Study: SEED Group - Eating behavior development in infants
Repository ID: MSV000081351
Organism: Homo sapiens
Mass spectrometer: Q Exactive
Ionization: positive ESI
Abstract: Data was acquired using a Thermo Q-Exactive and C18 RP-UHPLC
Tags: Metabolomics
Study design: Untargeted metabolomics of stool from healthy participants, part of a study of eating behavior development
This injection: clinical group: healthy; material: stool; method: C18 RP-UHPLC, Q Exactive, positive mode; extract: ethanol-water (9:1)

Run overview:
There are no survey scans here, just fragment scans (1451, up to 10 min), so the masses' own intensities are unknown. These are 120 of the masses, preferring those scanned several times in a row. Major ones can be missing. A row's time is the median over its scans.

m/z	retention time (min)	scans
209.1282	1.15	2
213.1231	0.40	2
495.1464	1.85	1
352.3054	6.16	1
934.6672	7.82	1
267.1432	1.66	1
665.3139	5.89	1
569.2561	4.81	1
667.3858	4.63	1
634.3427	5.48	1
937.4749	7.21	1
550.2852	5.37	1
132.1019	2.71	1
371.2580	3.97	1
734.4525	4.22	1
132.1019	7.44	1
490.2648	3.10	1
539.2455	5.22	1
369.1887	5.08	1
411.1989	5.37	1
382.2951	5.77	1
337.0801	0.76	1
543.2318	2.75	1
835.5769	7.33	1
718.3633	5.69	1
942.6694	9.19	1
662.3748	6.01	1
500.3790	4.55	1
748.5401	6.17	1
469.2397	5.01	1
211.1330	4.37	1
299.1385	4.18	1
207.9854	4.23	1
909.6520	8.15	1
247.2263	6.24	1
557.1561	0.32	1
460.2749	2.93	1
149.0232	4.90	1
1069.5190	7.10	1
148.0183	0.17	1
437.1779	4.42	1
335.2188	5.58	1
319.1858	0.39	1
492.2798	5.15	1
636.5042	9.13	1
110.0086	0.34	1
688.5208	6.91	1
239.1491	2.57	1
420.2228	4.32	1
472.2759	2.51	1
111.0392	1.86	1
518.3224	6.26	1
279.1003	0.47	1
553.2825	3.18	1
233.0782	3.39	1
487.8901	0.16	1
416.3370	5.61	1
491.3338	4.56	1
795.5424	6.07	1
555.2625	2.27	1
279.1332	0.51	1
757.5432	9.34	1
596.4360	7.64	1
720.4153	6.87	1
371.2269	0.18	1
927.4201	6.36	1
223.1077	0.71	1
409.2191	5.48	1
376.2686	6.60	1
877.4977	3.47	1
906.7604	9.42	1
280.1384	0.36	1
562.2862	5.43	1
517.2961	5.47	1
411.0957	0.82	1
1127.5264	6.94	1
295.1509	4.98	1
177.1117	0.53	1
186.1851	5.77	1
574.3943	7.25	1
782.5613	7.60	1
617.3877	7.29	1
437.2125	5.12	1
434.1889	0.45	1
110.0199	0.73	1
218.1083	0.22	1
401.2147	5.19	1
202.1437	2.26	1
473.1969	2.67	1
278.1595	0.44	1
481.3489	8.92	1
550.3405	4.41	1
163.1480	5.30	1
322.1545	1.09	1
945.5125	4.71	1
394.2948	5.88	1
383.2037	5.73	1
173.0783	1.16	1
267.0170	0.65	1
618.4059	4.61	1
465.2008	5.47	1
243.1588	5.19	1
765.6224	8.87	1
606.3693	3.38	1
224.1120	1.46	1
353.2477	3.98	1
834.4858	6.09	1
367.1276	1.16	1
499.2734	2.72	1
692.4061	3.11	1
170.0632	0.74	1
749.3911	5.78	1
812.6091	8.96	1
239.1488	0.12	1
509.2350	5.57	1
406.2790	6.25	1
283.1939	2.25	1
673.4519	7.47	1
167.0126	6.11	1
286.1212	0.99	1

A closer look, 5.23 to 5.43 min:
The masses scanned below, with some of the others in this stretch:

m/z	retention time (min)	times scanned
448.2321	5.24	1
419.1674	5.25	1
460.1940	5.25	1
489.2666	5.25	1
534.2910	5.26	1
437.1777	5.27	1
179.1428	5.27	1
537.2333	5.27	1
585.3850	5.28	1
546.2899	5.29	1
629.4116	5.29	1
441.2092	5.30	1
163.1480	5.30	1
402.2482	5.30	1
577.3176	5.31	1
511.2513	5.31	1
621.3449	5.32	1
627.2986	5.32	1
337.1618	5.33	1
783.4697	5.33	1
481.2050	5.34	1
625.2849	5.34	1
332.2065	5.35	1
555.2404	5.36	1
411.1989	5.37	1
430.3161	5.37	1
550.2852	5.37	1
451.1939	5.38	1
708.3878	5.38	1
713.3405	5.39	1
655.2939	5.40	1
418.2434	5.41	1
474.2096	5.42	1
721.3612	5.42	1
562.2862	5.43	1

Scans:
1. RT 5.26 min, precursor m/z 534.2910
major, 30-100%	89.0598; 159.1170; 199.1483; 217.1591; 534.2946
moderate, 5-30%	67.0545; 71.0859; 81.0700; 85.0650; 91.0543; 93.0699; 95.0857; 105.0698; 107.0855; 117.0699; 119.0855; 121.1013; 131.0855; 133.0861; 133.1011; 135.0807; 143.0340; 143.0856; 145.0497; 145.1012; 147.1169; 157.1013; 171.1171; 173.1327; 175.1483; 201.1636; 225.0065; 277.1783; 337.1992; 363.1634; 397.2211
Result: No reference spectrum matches. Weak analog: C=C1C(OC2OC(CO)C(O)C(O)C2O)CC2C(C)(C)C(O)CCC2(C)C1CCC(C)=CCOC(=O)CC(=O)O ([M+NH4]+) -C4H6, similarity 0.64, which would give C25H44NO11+. Ranked ion formulas (unconfirmed): C25H44NO11+ 0.85. If C25H44NO11+: fragments: 397.2211 C21H33O7+, 363.1634 C16H27O9+, 337.1992 C19H29O5+, 217.1591 C15H21O+, 201.1636 C15H21+, 199.1483 C15H19+, 175.1483 C13H19+, 173.1327 C13H17+, 171.1171 C13H15+, 159.1170 C12H15+, 157.1013 C12H13+, 147.1169 C11H15+, 145.1012 C11H13+, 145.0497 C6H9O4+, 143.0856 C11H11+, 143.0340 C6H7O4+, 135.0807 C9H11O+, 131.0855 C10H11+, 121.1013 C9H13+, 119.0855 C9H11+, 117.0699 C9H9+, 107.0855 C8H11+, 105.0698 C8H9+, 95.0857 C7H11+, 93.0699 C7H9+, 91.0543 C7H7+, 89.0598 C4H9O2+, 85.0650 C5H9O+, 81.0700 C6H9+, 71.0859 C5H11+, 67.0545 C5H7+.

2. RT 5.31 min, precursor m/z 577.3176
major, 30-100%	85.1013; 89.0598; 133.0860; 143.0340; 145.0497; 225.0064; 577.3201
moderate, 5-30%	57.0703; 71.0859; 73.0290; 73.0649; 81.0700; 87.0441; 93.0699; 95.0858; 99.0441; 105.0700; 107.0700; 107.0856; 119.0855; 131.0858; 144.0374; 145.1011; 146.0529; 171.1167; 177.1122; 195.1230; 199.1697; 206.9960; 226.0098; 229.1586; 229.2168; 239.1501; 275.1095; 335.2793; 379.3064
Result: Ion formula probably C26H50NaO12+.
Fragment ions:
  57.0703 C4H9+
  71.0859 C5H11+
  73.0290 C3H5O2+
  73.0649 C4H9O+
  81.0700 C6H9+
  85.1013 C6H13+
  87.0441 C4H7O2+
  89.0598 C4H9O2+
  93.0699 C7H9+
  95.0858 C7H11+
  99.0441 C5H7O2+
  105.0700 C8H9+
  107.0700 C4H11O3+
  107.0856 C8H11+
  119.0855 C9H11+
  131.0858 C10H11+
  143.0340 C6H7O4+
  145.0497 C6H9O4+
  145.1011 C11H13+
  171.1167 C13H15+
  177.1122 C8H17O4+
  195.1230 C8H19O5+
  199.1697 C12H23O2+
  229.1586 C16H21O+
  229.2168 C14H29O2+
  239.1501 C10H23O6+
  275.1095 C10H20NaO7+
  335.2793 C18H39O5+
  379.3064 C20H43O6+
  577.3201 C26H50NaO12+ precursor
Possible structures for C26H50O12 [M+Na]+ (probability):
  CCCCCCCC(=O)OCCOCCOCCOCCOCCOCCOCCOCCOCC(=O)O: 0.33
  CCCCC(CC)C(=O)OCCOCCOCCOCCOCCOCCOCCOCCOCC(=O)O: 0.19
  something else: 0.48

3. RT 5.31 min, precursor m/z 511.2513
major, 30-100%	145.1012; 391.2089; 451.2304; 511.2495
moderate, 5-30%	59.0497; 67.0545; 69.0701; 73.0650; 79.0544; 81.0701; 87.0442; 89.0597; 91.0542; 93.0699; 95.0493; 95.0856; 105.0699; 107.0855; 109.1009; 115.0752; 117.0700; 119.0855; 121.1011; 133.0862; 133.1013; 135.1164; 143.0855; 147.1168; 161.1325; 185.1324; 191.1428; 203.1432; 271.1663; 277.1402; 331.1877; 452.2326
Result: [M+Na]+ of C24H40O10; a weak lead is (4,6,8,10-tetraacetyloxy-7-propylundecan-2-yl) acetate, CCCC(C(CC(C)OC(C)=O)OC(C)=O)C(CC(CC(C)OC(C)=O)OC(C)=O)OC(C)=O or something close to it.
Fragment ions:
  59.0497 C3H7O+
  67.0545 C5H7+
  69.0701 C5H9+
  73.0650 C4H9O+
  79.0544 C6H7+
  81.0701 C6H9+
  87.0442 C4H7O2+
  89.0597 C4H9O2+
  91.0542 C7H7+
  93.0699 C7H9+
  95.0493 C6H7O+
  95.0856 C7H11+
  105.0699 C8H9+
  107.0855 C8H11+
  109.1009 C8H13+
  115.0752 C6H11O2+
  117.0700 C9H9+
  119.0855 C9H11+
  121.1011 C9H13+
  135.1164 C10H15+
  143.0855 C11H11+
  145.1012 C11H13+
  147.1168 C11H15+
  161.1325 C12H17+
  185.1324 C14H17+
  191.1428 C13H19O+
  203.1432 C14H19O+
  271.1663 C16H24NaO2+
  277.1402 C14H22NaO4+
  331.1877 C18H28NaO4+
  391.2089 C20H32NaO6+
  451.2304 C22H36NaO8+
  511.2495 C24H40NaO10+ precursor
Possible structures for C24H40O10 [M+Na]+ (probability):
  (4,6,8,10-tetraacetyloxy-7-propylundecan-2-yl) acetate, CCCC(C(CC(C)OC(C)=O)OC(C)=O)C(CC(CC(C)OC(C)=O)OC(C)=O)OC(C)=O: 0.11
  something else: 0.89

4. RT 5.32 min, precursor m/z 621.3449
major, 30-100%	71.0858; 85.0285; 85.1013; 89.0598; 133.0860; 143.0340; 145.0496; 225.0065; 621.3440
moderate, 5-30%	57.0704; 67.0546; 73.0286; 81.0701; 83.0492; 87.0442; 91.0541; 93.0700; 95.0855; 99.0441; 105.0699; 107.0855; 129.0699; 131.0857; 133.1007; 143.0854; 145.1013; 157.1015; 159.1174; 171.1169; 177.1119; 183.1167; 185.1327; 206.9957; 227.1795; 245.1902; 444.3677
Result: C28H54NaO13+; most likely C28H54O13 as [M+Na]+. No structure assigned. This ion alone may not settle the call.
Fragment ions:
  57.0704 C4H9+
  67.0546 C5H7+
  71.0858 C5H11+
  73.0286 C3H5O2+
  81.0701 C6H9+
  83.0492 C5H7O+
  85.0285 C4H5O2+
  85.1013 C6H13+
  87.0442 C4H7O2+
  89.0598 C4H9O2+
  91.0541 C7H7+
  93.0700 C7H9+
  95.0855 C7H11+
  99.0441 C5H7O2+
  105.0699 C8H9+
  107.0855 C8H11+
  129.0699 C10H9+
  131.0857 C10H11+
  143.0340 C6H7O4+
  143.0854 C11H11+
  145.0496 C6H9O4+
  145.1013 C11H13+
  157.1015 C12H13+
  159.1174 C12H15+
  171.1169 C13H15+
  177.1119 C8H17O4+
  183.1167 C14H15+
  185.1327 C14H17+
  227.1795 C17H23+
  245.1902 C17H25O+
  621.3440 C28H54NaO13+ precursor

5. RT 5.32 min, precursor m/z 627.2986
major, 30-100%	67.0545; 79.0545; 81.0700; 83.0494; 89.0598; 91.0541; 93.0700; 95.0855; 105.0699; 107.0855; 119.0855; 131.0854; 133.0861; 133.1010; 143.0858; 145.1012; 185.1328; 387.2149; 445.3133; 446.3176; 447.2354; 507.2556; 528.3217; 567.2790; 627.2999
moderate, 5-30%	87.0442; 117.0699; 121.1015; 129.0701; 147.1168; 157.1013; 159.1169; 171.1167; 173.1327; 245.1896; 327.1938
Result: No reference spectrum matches. Formula: undetermined. Losses from the precursor: C2H4O2 to 567.2790, C6H12O6 to 447.2354. Fragments with one fitting formula: 173.1327 C13H17+, 171.1167 C13H15+, 159.1169 C12H15+, 157.1013 C12H13+, 147.1168 C11H15+, 145.1012 C11H13+, 143.0858 C11H11+, 131.0854 C10H11+, 129.0701 C10H9+, 121.1015 C9H13+, 119.0855 C9H11+, 117.0699 C9H9+, 107.0855 C8H11+, 105.0699 C8H9+, 95.0855 C7H11+, 93.0700 C7H9+, 91.0541 C7H7+, 89.0598 C4H9O2+, 87.0442 C4H7O2+, 83.0494 C5H7O+, 81.0700 C6H9+, 79.0545 C6H7+, 67.0545 C5H7+.

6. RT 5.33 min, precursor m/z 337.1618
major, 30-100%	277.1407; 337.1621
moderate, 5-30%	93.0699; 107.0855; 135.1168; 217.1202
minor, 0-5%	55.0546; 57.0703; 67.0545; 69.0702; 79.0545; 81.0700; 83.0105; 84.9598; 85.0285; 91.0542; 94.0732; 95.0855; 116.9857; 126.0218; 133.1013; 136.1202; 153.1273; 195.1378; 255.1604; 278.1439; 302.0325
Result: C16H26NaO6+; most likely C16H26O6 as [M+Na]+. No structure assigned.
Fragment ions:
  79.0545 C6H7+
  93.0699 C7H9+
  107.0855 C8H11+
  135.1168 C10H15+
  153.1273 C10H17O+
  217.1202 C12H18NaO2+
  277.1407 C14H22NaO4+
  337.1621 C16H26NaO6+ precursor
Possible structures for C16H26O6 [M+Na]+ (probability):
  CC(=O)OCC(C)C1CC(OC(C)=O)C(C)C1COC(C)=O: 0.24
  CC(=O)OCC1(C)CCCC(OC(C)=O)C1(C)COC(C)=O: 0.11
  CC(=O)OC1CC(C)(C(C)C)CC(OC(C)=O)C1OC(C)=O: 0.08
  CC(=O)OCC(OC(C)=O)C(C)(C)C(C=C(C)C)OC(C)=O: 0.08
  something else: 0.49

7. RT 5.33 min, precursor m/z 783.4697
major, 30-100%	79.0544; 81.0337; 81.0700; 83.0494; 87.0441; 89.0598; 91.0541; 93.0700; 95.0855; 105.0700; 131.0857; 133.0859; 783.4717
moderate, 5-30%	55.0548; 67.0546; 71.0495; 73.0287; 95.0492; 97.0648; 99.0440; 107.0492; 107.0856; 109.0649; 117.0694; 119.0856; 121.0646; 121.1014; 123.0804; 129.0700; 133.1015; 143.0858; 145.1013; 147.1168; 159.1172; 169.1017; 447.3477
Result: Tentatively CCCCCCCC(=O)OCCOCCOCCOCCOCCOCCOCCOCCOCCOCCOCCOCCOCCOCCO (C36H72O16, [M+Na]+). This ion alone may not settle the call.
Fragment ions:
  55.0548 C4H7+
  67.0546 C5H7+
  71.0495 C4H7O+
  73.0287 C3H5O2+
  79.0544 C6H7+
  81.0337 C5H5O+
  81.0700 C6H9+
  83.0494 C5H7O+
  87.0441 C4H7O2+
  89.0598 C4H9O2+
  91.0541 C7H7+
  93.0700 C7H9+
  95.0492 C6H7O+
  95.0855 C7H11+
  97.0648 C6H9O+
  99.0440 C5H7O2+
  105.0700 C8H9+
  107.0492 C7H7O+
  107.0856 C8H11+
  109.0649 C7H9O+
  117.0694 C9H9+
  119.0856 C9H11+
  121.0646 C8H9O+
  121.1014 C9H13+
  123.0804 C8H11O+
  129.0700 C10H9+
  131.0857 C10H11+
  143.0858 C11H11+
  145.1013 C11H13+
  147.1168 C11H15+
  159.1172 C12H15+
  169.1017 C13H13+
  783.4717 C36H72NaO16+ precursor

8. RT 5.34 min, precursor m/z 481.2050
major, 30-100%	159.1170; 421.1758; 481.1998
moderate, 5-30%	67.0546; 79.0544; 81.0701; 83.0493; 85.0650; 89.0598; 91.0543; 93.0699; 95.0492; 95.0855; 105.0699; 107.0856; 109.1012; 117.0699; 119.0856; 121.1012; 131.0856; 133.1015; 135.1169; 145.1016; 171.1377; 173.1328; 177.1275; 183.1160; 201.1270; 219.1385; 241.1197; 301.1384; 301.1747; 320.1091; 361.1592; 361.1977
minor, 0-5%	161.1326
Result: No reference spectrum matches. Formula: undetermined. Fragments with one fitting formula: 173.1328 C13H17+, 161.1326 C12H17+, 159.1170 C12H15+, 145.1016 C11H13+, 135.1169 C10H15+, 131.0856 C10H11+, 121.1012 C9H13+, 119.0856 C9H11+, 117.0699 C9H9+, 109.1012 C8H13+, 107.0856 C8H11+, 105.0699 C8H9+, 95.0855 C7H11+, 95.0492 C6H7O+, 93.0699 C7H9+, 91.0543 C7H7+, 89.0598 C4H9O2+, 85.0650 C5H9O+, 83.0493 C5H7O+, 81.0701 C6H9+, 79.0544 C6H7+, 67.0546 C5H7+.

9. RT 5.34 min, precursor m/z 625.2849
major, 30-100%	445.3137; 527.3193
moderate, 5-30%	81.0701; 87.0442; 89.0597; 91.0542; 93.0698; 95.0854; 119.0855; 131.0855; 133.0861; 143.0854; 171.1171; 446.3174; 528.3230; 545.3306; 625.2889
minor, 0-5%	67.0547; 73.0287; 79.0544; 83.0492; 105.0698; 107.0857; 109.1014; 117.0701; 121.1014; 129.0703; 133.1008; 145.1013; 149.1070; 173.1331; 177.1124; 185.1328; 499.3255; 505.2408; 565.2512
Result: Ion formula probably C26H50NaO13S+. This ion alone may not settle the call.
Fragment ions:
  67.0547 C5H7+
  81.0701 C6H9+
  87.0442 C4H7O2+
  89.0597 C4H9O2+
  91.0542 C7H7+
  93.0698 C7H9+
  95.0854 C7H11+
  105.0698 C8H9+
  119.0855 C9H11+
  129.0703 C10H9+
  131.0855 C10H11+
  143.0854 C11H11+
  145.1013 C11H13+
  171.1171 C13H15+
  185.1328 C14H17+
  445.3137 C22H46NaO7+
  527.3193 C26H48NaO9+
  545.3306 C26H50NaO10+
  625.2889 C26H50NaO13S+ precursor

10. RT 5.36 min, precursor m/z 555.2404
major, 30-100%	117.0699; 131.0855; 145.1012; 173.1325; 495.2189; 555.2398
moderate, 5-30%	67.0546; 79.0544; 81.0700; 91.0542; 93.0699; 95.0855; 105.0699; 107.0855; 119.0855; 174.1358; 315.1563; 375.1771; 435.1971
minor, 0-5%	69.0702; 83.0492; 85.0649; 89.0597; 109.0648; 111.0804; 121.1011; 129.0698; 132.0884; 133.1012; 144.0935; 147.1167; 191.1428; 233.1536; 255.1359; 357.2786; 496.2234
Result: C25H40NaO12+; most likely C25H40O12 as [M+Na]+. No structure assigned. This ion alone may not settle the call.
Fragment ions:
  67.0546 C5H7+
  69.0702 C5H9+
  79.0544 C6H7+
  81.0700 C6H9+
  91.0542 C7H7+
  93.0699 C7H9+
  95.0855 C7H11+
  105.0699 C8H9+
  107.0855 C8H11+
  117.0699 C9H9+
  119.0855 C9H11+
  131.0855 C10H11+
  145.1012 C11H13+
  173.1325 C13H17+
  315.1563 C17H24NaO4+
  375.1771 C19H28NaO6+
  435.1971 C21H32NaO8+
  495.2189 C23H36NaO10+
  555.2398 C25H40NaO12+ precursor

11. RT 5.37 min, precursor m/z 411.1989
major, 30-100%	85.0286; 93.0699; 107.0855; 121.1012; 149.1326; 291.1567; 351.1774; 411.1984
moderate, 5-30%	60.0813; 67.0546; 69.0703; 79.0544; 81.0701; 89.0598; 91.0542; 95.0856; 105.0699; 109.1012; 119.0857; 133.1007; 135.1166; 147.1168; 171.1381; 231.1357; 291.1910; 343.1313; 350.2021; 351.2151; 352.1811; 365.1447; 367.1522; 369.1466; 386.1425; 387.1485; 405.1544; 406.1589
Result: C19H32NaO8+; most likely C19H32O8 as [M+Na]+. No structure assigned. Class: Carboxylic acids and derivatives.
Fragment ions:
  67.0546 C5H7+
  69.0703 C5H9+
  79.0544 C6H7+
  81.0701 C6H9+
  85.0286 C4H5O2+
  89.0598 C4H9O2+
  91.0542 C7H7+
  93.0699 C7H9+
  95.0856 C7H11+
  105.0699 C8H9+
  107.0855 C8H11+
  109.1012 C8H13+
  119.0857 C9H11+
  121.1012 C9H13+
  135.1166 C10H15+
  147.1168 C11H15+
  149.1326 C11H17+
  171.1381 C10H19O2+
  231.1357 C13H20NaO2+
  291.1567 C15H24NaO4+
  351.1774 C17H28NaO6+
  411.1984 C19H32NaO8+ precursor

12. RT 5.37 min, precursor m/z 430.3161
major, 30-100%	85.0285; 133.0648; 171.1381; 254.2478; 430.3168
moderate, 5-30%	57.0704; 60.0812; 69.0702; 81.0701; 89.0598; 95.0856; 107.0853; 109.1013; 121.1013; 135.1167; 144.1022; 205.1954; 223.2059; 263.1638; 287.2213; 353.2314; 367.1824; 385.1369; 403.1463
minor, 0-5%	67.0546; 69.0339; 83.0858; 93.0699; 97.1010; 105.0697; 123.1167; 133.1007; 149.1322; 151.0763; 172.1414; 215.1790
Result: [M+H]+ of CAR 16:1;O2, C23H43NO6 (rule-based lipid annotation).
Fragment ions:
  57.0704 C4H9+
  60.0812 C3H10N+
  67.0546 C5H7+
  69.0339 C4H5O+
  69.0702 C5H9+
  81.0701 C6H9+
  83.0858 C6H11+
  85.0285 C4H5O2+
  93.0699 C7H9+
  95.0856 C7H11+
  97.1010 C7H13+
  107.0853 C8H11+
  109.1013 C8H13+
  121.1013 C9H13+
  133.0648 C9H9O+
  135.1167 C10H15+
  144.1022 C7H14NO2+
  149.1322 C11H17+
  171.1381 C10H19O2+
  205.1954 C15H25+
  215.1790 C16H23+
  223.2059 C15H27O+
  254.2478 C16H32NO+
  287.2213 C16H31O4+
  353.2314 C20H33O5+
  430.3168 C23H44NO6+ precursor

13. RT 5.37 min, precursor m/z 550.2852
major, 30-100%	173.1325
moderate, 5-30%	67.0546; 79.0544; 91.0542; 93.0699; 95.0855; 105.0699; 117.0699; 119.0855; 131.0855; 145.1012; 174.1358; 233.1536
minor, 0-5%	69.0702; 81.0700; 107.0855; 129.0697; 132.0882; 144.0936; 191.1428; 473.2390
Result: Elutes with scan 10, and together they fit one molecule, C25H40O12, as [M+Na]+ there and [M+NH4]+ here. That would make the ion C25H44NO12+.
Fragment ions:
  67.0546 C5H7+
  79.0544 C6H7+
  81.0700 C6H9+
  91.0542 C7H7+
  93.0699 C7H9+
  95.0855 C7H11+
  105.0699 C8H9+
  107.0855 C8H11+
  117.0699 C9H9+
  119.0855 C9H11+
  131.0855 C10H11+
  145.1012 C11H13+
  173.1325 C13H17+
  233.1536 C15H21O2+

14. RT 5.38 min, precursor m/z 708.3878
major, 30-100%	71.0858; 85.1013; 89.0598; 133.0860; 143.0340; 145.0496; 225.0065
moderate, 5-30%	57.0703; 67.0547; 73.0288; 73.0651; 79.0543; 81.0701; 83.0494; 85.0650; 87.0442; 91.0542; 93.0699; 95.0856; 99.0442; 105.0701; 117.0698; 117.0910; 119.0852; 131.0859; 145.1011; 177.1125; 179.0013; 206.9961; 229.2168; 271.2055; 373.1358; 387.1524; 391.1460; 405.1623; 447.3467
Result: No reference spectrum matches. Formula: undetermined. Fragments with one fitting formula: 145.1011 C11H13+, 131.0859 C10H11+, 119.0852 C9H11+, 117.0910 C6H13O2+, 117.0698 C9H9+, 105.0701 C8H9+, 99.0442 C5H7O2+, 95.0856 C7H11+, 93.0699 C7H9+, 91.0542 C7H7+, 89.0598 C4H9O2+, 87.0442 C4H7O2+, 85.1013 C6H13+, 85.0650 C5H9O+, 83.0494 C5H7O+, 81.0701 C6H9+, 79.0543 C6H7+, 73.0651 C4H9O+, 73.0288 C3H5O2+, 71.0858 C5H11+, 67.0547 C5H7+, 57.0703 C4H9+.

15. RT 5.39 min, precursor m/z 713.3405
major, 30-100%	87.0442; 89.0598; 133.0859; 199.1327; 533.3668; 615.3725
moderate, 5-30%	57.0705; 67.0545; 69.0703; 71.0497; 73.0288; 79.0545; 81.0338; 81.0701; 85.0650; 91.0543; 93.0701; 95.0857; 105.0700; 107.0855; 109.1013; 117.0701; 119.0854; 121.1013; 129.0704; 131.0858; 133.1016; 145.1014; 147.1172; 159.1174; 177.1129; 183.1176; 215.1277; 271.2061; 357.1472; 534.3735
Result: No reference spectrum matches. Formula: undetermined. Fragments with one fitting formula: 159.1174 C12H15+, 147.1172 C11H15+, 145.1014 C11H13+, 131.0858 C10H11+, 129.0704 C10H9+, 121.1013 C9H13+, 119.0854 C9H11+, 117.0701 C9H9+, 109.1013 C8H13+, 107.0855 C8H11+, 105.0700 C8H9+, 95.0857 C7H11+, 93.0701 C7H9+, 91.0543 C7H7+, 89.0598 C4H9O2+, 87.0442 C4H7O2+, 85.0650 C5H9O+, 81.0701 C6H9+, 81.0338 C5H5O+, 79.0545 C6H7+, 73.0288 C3H5O2+, 71.0497 C4H7O+, 69.0703 C5H9+, 67.0545 C5H7+, 57.0705 C4H9+.

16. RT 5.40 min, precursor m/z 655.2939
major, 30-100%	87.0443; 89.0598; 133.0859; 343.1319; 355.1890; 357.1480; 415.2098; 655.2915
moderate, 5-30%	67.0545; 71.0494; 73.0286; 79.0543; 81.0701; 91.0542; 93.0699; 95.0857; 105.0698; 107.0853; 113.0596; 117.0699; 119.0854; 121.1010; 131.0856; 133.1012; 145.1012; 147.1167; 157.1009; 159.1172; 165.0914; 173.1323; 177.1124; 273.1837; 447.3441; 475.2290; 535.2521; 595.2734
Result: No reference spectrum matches. Ranked ion formulas (unconfirmed): C32H47O14+ 0.45. Losses from the precursor: C2H4O2 to 595.2734, C6H12O6 to 475.2290. Fragments with one fitting formula: 173.1323 C13H17+, 165.0914 C10H13O2+, 159.1172 C12H15+, 157.1009 C12H13+, 147.1167 C11H15+, 145.1012 C11H13+, 131.0856 C10H11+, 121.1010 C9H13+, 119.0854 C9H11+, 117.0699 C9H9+, 113.0596 C6H9O2+, 107.0853 C8H11+, 105.0698 C8H9+, 95.0857 C7H11+, 93.0699 C7H9+, 91.0542 C7H7+, 89.0598 C4H9O2+, 87.0443 C4H7O2+, 81.0701 C6H9+, 79.0543 C6H7+, 73.0286 C3H5O2+, 71.0494 C4H7O+, 67.0545 C5H7+.

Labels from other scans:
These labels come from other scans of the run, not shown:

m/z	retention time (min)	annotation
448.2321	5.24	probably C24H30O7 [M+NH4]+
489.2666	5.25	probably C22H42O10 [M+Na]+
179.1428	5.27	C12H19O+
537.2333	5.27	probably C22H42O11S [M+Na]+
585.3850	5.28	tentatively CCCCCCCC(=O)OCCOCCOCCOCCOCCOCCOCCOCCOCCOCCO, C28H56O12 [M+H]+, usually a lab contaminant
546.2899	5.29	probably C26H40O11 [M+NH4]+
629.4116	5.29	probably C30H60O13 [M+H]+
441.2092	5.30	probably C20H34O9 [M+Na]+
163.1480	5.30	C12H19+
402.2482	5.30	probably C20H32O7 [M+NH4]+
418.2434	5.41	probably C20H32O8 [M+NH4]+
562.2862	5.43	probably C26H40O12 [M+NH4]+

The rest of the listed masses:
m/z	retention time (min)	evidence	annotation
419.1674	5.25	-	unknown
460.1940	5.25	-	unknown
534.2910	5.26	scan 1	unknown
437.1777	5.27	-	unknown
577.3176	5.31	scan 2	tentatively C26H50NaO12+
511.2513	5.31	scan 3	tentatively (4,6,8,10-tetraacetyloxy-7-propylundecan-2-yl) acetate or an isomer, C24H40O10 [M+Na]+
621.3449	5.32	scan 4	probably C28H54O13 [M+Na]+
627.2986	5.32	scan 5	unknown
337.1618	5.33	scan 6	probably C16H26O6 [M+Na]+
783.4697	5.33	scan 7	tentatively CCCCCCCC(=O)OCCOCCOCCOCCOCCOCCOCCOCCOCCOCCOCCOCCOCCOCCO, C36H72O16 [M+Na]+, usually a lab contaminant
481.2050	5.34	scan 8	unknown
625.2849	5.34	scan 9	tentatively C26H50NaO13S+
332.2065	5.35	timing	probably [M+NH4]+ of the molecule that gives 337.1618 (C16H26O6)
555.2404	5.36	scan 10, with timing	probably [M+Na]+ of the molecule that gives 550.2852 (C25H40O12)
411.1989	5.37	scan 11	probably C19H32O8 [M+Na]+
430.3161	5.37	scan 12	CAR 16:1;O2, C23H43NO6 [M+H]+
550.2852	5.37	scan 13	probably C25H40O12 [M+NH4]+
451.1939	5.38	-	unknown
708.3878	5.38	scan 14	unknown
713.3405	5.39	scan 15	unknown
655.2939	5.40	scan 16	unknown
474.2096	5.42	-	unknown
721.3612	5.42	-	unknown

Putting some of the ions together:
- At 5.33 min, 2 masses probably come from one molecule, C16H26O6: 337.1618 [M+Na]+ and 332.2065 [M+NH4]+.
- At 5.37 min, 2 masses probably come from one molecule, C25H40O12: 550.2852 [M+NH4]+ and 555.2404 [M+Na]+.